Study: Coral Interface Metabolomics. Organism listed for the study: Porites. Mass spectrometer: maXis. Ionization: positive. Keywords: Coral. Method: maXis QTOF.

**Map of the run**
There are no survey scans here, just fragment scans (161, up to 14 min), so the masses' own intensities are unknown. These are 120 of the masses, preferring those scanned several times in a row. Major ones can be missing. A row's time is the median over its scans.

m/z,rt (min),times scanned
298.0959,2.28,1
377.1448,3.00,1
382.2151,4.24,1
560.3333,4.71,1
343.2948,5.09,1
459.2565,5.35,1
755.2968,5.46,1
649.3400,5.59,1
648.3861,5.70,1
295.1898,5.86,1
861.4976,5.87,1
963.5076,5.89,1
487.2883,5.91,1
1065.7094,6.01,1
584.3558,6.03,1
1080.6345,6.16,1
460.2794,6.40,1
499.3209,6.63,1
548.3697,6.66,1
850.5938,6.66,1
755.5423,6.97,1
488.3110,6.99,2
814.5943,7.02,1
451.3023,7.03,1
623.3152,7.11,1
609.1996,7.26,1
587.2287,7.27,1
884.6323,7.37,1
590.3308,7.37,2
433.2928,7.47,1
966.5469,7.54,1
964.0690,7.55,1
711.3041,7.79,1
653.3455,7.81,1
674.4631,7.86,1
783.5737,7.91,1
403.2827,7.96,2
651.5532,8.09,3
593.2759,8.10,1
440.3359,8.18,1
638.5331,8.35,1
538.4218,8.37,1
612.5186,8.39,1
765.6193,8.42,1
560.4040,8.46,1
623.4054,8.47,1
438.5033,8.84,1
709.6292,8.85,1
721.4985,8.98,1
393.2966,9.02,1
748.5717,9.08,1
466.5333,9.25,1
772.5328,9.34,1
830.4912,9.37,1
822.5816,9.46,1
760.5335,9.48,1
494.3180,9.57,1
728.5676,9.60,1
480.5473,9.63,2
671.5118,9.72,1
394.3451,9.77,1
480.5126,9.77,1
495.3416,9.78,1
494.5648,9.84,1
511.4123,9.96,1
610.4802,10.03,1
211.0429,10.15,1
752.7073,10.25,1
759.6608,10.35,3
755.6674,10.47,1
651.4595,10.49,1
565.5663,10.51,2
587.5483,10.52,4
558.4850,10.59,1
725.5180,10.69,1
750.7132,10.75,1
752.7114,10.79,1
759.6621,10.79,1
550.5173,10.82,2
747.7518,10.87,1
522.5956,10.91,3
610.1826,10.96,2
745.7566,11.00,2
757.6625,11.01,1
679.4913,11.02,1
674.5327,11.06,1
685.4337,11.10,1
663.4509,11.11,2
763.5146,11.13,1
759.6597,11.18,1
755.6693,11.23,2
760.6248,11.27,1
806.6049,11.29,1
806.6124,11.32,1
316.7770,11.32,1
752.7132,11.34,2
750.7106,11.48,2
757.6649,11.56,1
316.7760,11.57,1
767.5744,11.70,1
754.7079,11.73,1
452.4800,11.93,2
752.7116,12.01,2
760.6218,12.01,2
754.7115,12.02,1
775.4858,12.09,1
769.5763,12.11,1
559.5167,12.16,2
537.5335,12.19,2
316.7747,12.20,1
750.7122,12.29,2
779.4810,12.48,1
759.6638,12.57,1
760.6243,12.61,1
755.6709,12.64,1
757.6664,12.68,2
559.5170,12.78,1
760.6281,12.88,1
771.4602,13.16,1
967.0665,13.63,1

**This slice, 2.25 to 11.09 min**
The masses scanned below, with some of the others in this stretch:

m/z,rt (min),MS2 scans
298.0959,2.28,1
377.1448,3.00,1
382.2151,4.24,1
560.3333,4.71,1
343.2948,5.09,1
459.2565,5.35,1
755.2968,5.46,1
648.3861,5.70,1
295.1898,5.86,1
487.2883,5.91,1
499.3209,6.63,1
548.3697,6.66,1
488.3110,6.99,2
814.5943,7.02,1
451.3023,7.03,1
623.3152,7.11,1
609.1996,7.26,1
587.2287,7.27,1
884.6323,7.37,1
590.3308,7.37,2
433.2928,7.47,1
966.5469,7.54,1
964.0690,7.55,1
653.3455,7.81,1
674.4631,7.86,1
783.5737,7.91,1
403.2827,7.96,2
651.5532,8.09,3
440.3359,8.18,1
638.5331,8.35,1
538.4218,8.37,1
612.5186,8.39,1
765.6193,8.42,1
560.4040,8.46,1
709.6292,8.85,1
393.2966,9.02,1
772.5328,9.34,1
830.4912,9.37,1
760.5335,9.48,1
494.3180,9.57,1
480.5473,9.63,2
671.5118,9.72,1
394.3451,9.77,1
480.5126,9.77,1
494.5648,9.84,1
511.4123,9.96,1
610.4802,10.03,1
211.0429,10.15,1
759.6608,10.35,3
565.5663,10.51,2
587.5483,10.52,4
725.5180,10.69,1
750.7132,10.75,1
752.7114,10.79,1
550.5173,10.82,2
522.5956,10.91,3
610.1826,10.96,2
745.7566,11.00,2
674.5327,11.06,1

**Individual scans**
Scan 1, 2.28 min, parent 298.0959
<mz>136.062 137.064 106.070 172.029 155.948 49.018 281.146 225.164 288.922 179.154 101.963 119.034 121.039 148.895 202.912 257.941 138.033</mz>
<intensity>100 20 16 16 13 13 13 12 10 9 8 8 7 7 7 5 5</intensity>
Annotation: C11H16N5O3S+; most likely C11H15N5O3S as [M+H]+. No structure assigned. Estimated probability 0.87.
Fragment ions: m/z 136.062 C5H6N5+; m/z 121.039 C6H5N2O+

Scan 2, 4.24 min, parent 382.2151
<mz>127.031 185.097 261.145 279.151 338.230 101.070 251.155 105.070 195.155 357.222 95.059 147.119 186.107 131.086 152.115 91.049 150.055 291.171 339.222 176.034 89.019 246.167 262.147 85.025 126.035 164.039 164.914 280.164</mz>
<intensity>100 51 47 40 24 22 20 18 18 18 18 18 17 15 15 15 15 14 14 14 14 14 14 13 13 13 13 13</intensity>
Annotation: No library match. Formula: undetermined. Fragments with one fitting formula: 131.086 C10H11+, 105.070 C8H9+.

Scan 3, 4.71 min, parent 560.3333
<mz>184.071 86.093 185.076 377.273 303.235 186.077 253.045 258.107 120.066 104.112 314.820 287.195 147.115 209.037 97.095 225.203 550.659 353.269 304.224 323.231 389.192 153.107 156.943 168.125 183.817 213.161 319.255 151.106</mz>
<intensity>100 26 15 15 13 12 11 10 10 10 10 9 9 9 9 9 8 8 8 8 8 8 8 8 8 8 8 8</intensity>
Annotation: Ion formula probably C26H52NNaO8P+. Estimated probability 0.58.
Fragment ions: m/z 353.269 C21H37O4+; m/z 304.224 C17H31NNaO2+; m/z 253.045 C6H15NaO7P+; m/z 120.066 C4H10NO3+

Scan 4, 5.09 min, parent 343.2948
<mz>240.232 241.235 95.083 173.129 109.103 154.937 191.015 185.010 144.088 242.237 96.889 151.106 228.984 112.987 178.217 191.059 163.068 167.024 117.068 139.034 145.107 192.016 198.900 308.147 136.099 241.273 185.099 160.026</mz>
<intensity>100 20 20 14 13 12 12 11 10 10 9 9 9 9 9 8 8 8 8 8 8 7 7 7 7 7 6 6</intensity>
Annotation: Ion formula C19H39N2O3+; adduct and structure open. Estimated probability 0.99. Likely class: Carboxylic acids and derivatives.
Fragment ions: m/z 240.232 C15H30NO+; m/z 173.129 C8H17N2O2+

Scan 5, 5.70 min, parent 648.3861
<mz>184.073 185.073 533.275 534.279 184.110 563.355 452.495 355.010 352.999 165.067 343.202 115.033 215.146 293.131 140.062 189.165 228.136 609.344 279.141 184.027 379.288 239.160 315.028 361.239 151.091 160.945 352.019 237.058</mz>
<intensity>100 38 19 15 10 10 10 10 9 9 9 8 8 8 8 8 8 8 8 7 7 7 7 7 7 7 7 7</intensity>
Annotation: Ion formula probably C32H59NO10P+. Estimated probability 0.67. Likely class: Glycerophospholipids.
Fragment ions: m/z 533.275 C25H44NO9P+•; m/z 361.239 C22H33O4+; m/z 343.202 C18H32O4P+; m/z 228.136 C8H23NO4P+; m/z 189.165 C14H21+; m/z 184.110 C6H19NO3P+; m/z 184.073 C5H15NO4P+; m/z 165.067 C6H14O3P+

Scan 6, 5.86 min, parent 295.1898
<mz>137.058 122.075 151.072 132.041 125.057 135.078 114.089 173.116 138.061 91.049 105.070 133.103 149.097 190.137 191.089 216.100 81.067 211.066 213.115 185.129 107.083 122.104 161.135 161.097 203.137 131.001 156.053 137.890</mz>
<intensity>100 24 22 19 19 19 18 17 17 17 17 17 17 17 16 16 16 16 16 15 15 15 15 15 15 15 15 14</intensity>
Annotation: Ion formula probably C17H27O4+. Some main peaks are unassigned, so the spectrum may be mixed.

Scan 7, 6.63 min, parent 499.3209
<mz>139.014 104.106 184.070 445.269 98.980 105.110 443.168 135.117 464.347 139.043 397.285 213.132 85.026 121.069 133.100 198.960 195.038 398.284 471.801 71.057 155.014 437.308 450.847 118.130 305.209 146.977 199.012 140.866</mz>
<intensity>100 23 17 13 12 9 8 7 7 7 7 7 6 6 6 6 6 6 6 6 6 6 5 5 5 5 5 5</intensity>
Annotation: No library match. Formula: undetermined. Fragments with one fitting formula: 135.117 C10H15+, 133.100 C10H13+.

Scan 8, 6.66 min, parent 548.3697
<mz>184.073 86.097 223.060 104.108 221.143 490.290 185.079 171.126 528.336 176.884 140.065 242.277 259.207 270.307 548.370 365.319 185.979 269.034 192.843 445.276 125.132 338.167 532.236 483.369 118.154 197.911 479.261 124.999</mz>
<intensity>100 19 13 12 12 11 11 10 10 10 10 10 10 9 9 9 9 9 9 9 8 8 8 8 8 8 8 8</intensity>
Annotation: Level 3: LPC 20:2 | C28H54NO7P | [M+H]+. Double-bond position and branching are not determined.
Fragment ions: m/z 548.370 precursor; m/z 490.290 C24H45NO7P+ (C4H10 lost); m/z 259.207 C18H27O+; m/z 185.979 C2H5NO7P+; m/z 184.073 C5H15NO4P+; m/z 125.132 C9H17+; m/z 124.999 C2H6O4P+; m/z 104.108 C5H14NO+; m/z 86.097 C5H12N+

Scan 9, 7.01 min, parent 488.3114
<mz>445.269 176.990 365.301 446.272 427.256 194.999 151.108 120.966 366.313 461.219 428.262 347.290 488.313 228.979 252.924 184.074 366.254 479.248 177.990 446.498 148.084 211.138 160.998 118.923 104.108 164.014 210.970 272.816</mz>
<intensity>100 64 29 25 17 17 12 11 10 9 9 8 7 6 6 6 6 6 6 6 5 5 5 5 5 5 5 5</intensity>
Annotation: Ion formula C23H48NNaO6P+; adduct and structure open. Estimated probability 0.99. Likely class: Glycerophospholipids.
Fragment ions: m/z 488.313 precursor; m/z 445.269 C21H43NaO6P+ (C2H5N lost); m/z 366.313 C19H45NO3P+; m/z 365.301 C21H42NaO3+; m/z 160.998 C3H7NaO4P+; m/z 151.108 C8H16NaO+

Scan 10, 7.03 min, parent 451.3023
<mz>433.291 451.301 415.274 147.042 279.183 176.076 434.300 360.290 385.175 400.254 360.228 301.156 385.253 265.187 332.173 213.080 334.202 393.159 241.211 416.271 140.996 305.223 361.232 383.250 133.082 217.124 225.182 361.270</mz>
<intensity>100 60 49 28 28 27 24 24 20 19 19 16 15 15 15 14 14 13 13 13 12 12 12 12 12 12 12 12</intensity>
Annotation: Ion formula probably C24H44NaO6+.

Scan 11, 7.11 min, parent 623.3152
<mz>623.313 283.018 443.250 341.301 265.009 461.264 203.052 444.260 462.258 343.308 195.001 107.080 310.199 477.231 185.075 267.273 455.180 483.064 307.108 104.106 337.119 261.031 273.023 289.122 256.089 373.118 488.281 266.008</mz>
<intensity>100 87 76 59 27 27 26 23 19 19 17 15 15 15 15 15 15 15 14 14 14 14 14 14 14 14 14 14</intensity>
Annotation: Ion formula probably C27H53NaO12P+. A better scan would help confirm this.

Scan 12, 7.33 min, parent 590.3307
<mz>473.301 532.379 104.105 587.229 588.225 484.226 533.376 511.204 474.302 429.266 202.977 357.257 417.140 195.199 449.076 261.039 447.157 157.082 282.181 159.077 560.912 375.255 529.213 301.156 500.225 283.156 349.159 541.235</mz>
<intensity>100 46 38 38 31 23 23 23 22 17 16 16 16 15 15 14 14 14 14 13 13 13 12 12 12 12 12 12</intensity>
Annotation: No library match. Formula: undetermined. Fragments with one fitting formula: 159.077 C6H11N2O3+.

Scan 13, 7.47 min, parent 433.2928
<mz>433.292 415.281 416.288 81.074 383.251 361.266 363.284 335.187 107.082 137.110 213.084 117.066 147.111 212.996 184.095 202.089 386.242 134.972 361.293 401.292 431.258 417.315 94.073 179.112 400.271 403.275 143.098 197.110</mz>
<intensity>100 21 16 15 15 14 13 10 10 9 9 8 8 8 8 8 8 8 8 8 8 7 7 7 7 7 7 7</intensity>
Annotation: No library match. Formula: undetermined. Precursor loses H2O to 415.281. Fragments with one fitting formula: 117.066 C4H9N2O2+.

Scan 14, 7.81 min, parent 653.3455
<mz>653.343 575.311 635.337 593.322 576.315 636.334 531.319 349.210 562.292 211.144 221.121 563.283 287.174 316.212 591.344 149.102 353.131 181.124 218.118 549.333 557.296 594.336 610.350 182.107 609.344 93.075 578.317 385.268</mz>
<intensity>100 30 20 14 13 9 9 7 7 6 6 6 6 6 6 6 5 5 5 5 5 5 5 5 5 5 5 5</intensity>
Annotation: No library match. Formula: undetermined. Precursor loses H2O to 635.337, C2H5NO2 to 578.317.

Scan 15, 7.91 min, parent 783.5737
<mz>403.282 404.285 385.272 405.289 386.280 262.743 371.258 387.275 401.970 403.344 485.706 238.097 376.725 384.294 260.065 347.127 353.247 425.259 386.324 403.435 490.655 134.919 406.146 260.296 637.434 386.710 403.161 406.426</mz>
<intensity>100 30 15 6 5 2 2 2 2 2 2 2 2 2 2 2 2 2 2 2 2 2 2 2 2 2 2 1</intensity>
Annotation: Ion formula probably C46H80NaO8+. Estimated probability 0.68.
Fragment ions: m/z 403.282 C23H40NaO4+

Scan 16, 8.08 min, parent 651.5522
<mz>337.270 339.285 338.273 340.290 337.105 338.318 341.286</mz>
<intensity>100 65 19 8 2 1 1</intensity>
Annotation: Ion formula C38H76NaO6+; adduct and structure open. Estimated probability 0.95. Likely class: Fatty Acyls.
Fragment ions: m/z 339.285 C19H40NaO3+; m/z 337.270 C19H38NaO3+

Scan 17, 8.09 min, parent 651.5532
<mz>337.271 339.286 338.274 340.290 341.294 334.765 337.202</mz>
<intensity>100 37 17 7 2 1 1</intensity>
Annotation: Ion formula C38H76NaO6+; adduct and structure open. Estimated probability 0.95. Likely class: Fatty Acyls.
Fragment ions: m/z 339.286 C19H40NaO3+; m/z 337.271 C19H38NaO3+

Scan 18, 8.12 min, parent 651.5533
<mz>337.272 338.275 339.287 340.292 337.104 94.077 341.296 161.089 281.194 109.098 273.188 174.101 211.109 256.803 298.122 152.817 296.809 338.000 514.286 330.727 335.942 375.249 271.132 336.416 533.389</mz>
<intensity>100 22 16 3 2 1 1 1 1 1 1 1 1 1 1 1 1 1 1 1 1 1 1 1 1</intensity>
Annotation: Ion formula C38H76NaO6+; adduct and structure open. Estimated probability 0.95.
Fragment ions: m/z 339.287 C19H40NaO3+; m/z 337.272 C19H38NaO3+

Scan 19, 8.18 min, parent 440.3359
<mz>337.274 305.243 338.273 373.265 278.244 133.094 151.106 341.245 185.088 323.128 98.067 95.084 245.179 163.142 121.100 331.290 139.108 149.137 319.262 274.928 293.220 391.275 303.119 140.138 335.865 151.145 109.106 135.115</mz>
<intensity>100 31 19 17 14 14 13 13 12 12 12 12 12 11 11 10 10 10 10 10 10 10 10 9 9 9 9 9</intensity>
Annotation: Ion formula probably C25H46NO5+.

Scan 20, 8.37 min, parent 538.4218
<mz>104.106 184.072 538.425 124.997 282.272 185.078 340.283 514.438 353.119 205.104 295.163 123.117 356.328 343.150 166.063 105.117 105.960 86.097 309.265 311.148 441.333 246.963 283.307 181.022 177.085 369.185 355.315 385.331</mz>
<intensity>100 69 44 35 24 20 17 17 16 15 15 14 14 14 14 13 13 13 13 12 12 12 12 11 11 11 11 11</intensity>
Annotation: Ion formula C28H61NO6P+; adduct and structure open.

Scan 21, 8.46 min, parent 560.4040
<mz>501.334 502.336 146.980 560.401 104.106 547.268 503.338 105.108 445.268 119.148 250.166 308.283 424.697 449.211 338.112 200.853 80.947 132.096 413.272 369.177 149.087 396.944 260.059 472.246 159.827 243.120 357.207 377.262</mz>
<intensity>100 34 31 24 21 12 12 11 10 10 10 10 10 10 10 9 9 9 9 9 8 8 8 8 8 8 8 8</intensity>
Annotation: A weak lead: LPC O-20:0, C28H60NO6P, [M+Na]+. Estimated probability 0.65.
Fragment ions: m/z 560.401 precursor; m/z 501.334 C25H51NaO6P+ (C3H9N lost); m/z 445.268 C21H43NaO6P+; m/z 104.106 C5H14NO+

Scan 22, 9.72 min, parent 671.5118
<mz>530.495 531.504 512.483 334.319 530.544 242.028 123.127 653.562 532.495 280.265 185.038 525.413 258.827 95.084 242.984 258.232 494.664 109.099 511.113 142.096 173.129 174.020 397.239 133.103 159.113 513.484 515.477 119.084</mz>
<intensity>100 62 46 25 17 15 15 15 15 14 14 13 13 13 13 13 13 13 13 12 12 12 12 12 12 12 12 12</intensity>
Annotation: A weak lead: PE-Cer 35:3;O2, C37H71N2O6P, [M+H]+.

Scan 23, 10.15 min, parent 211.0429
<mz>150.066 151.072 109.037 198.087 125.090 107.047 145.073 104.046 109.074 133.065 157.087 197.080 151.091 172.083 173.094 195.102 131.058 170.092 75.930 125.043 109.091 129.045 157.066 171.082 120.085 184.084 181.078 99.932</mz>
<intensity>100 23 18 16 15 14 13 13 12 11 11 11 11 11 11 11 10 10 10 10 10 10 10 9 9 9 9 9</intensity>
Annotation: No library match. Formula: undetermined. Precursor loses C3H2O3 to 125.043.

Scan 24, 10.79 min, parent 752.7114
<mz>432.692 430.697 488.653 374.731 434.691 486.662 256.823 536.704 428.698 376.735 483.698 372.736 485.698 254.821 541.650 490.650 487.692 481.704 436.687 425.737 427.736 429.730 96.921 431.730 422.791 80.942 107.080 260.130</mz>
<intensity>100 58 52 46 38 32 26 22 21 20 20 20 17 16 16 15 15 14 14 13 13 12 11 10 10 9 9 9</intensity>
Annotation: Ion formula probably C47H94NO5+. Some main peaks are unassigned, so the spectrum may be mixed.

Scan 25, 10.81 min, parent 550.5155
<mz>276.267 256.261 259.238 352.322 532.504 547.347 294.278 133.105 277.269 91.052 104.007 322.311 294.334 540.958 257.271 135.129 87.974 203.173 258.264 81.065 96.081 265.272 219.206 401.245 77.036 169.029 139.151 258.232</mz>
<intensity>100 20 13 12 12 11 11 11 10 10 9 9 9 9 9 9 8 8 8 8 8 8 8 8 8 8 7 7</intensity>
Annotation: A weak lead: Cer 35:2;O2, C35H67NO3, [M+H]+. A better scan would help confirm this. Estimated probability 0.66.
Fragment ions: m/z 352.322 C22H42NO2+; m/z 322.311 C21H40NO+; m/z 294.278 C19H36NO+; m/z 276.267 C19H34N+; m/z 96.081 C6H10N+

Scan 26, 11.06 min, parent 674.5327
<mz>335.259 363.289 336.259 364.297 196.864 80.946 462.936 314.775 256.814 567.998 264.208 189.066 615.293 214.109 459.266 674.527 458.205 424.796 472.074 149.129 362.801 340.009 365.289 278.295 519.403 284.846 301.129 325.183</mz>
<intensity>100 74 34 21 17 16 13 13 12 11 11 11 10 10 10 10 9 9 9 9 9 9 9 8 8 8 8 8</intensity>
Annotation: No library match. Formula: undetermined. Fragments with one fitting formula: 149.129 C6H17N2O2+.

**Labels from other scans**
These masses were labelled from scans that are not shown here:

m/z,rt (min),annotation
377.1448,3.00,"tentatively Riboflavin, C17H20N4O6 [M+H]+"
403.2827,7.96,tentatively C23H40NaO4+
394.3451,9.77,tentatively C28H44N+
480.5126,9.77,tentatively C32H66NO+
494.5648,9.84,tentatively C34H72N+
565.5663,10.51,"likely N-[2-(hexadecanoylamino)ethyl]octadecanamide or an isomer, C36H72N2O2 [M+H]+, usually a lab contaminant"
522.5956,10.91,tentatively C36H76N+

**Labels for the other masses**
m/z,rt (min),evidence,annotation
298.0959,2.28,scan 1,probably C11H15N5O3S [M+H]+
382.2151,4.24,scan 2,unknown
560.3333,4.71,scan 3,tentatively C26H52NNaO8P+
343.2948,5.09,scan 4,C19H39N2O3+
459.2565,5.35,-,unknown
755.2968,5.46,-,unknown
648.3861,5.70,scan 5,tentatively C32H59NO10P+
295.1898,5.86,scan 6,tentatively C17H27O4+ (the spectrum may be mixed)
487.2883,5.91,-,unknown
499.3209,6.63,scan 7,unknown
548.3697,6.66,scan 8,"LPC 20:2, C28H54NO7P [M+H]+"
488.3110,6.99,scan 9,C23H48NNaO6P+
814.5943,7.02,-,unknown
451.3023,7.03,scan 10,tentatively C24H44NaO6+
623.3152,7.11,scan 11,tentatively C27H53NaO12P+
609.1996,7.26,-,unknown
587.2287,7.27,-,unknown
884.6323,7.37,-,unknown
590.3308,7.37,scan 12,unknown
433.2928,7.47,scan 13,unknown
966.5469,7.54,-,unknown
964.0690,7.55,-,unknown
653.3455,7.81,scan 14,unknown
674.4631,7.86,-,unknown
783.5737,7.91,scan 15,tentatively C46H80NaO8+
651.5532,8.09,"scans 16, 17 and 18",C38H76NaO6+
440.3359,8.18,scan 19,tentatively C25H46NO5+
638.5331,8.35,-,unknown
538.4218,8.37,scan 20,probably C28H61NO6P+
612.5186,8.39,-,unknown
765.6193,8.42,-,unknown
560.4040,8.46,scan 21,"tentatively LPC O-20:0, C28H60NO6P [M+Na]+"
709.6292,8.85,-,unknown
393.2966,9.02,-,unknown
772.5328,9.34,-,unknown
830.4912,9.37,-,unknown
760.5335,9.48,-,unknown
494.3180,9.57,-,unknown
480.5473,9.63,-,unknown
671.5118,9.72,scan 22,"tentatively PE-Cer 35:3;O2, C37H71N2O6P [M+H]+"
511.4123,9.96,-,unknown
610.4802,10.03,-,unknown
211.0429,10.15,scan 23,unknown
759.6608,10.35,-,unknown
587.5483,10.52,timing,"probably [M+Na]+ of the molecule that gives 565.5663 (likely N-[2-(hexadecanoylamino)ethyl]octadecanamide or an isomer), usually a lab contaminant"
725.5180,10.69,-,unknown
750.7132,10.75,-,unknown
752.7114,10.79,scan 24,tentatively C47H94NO5+ (the spectrum may be mixed)
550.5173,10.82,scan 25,"tentatively Cer 35:2;O2, C35H67NO3 [M+H]+"
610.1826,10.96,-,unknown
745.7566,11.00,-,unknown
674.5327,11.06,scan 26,unknown

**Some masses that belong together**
- At 10.51 min, 2 masses probably come from one molecule, likely N-[2-(hexadecanoylamino)ethyl]octadecanamide or an isomer (C36H72N2O2), usually a lab contaminant: 565.5663 [M+H]+ and 587.5483 [M+Na]+.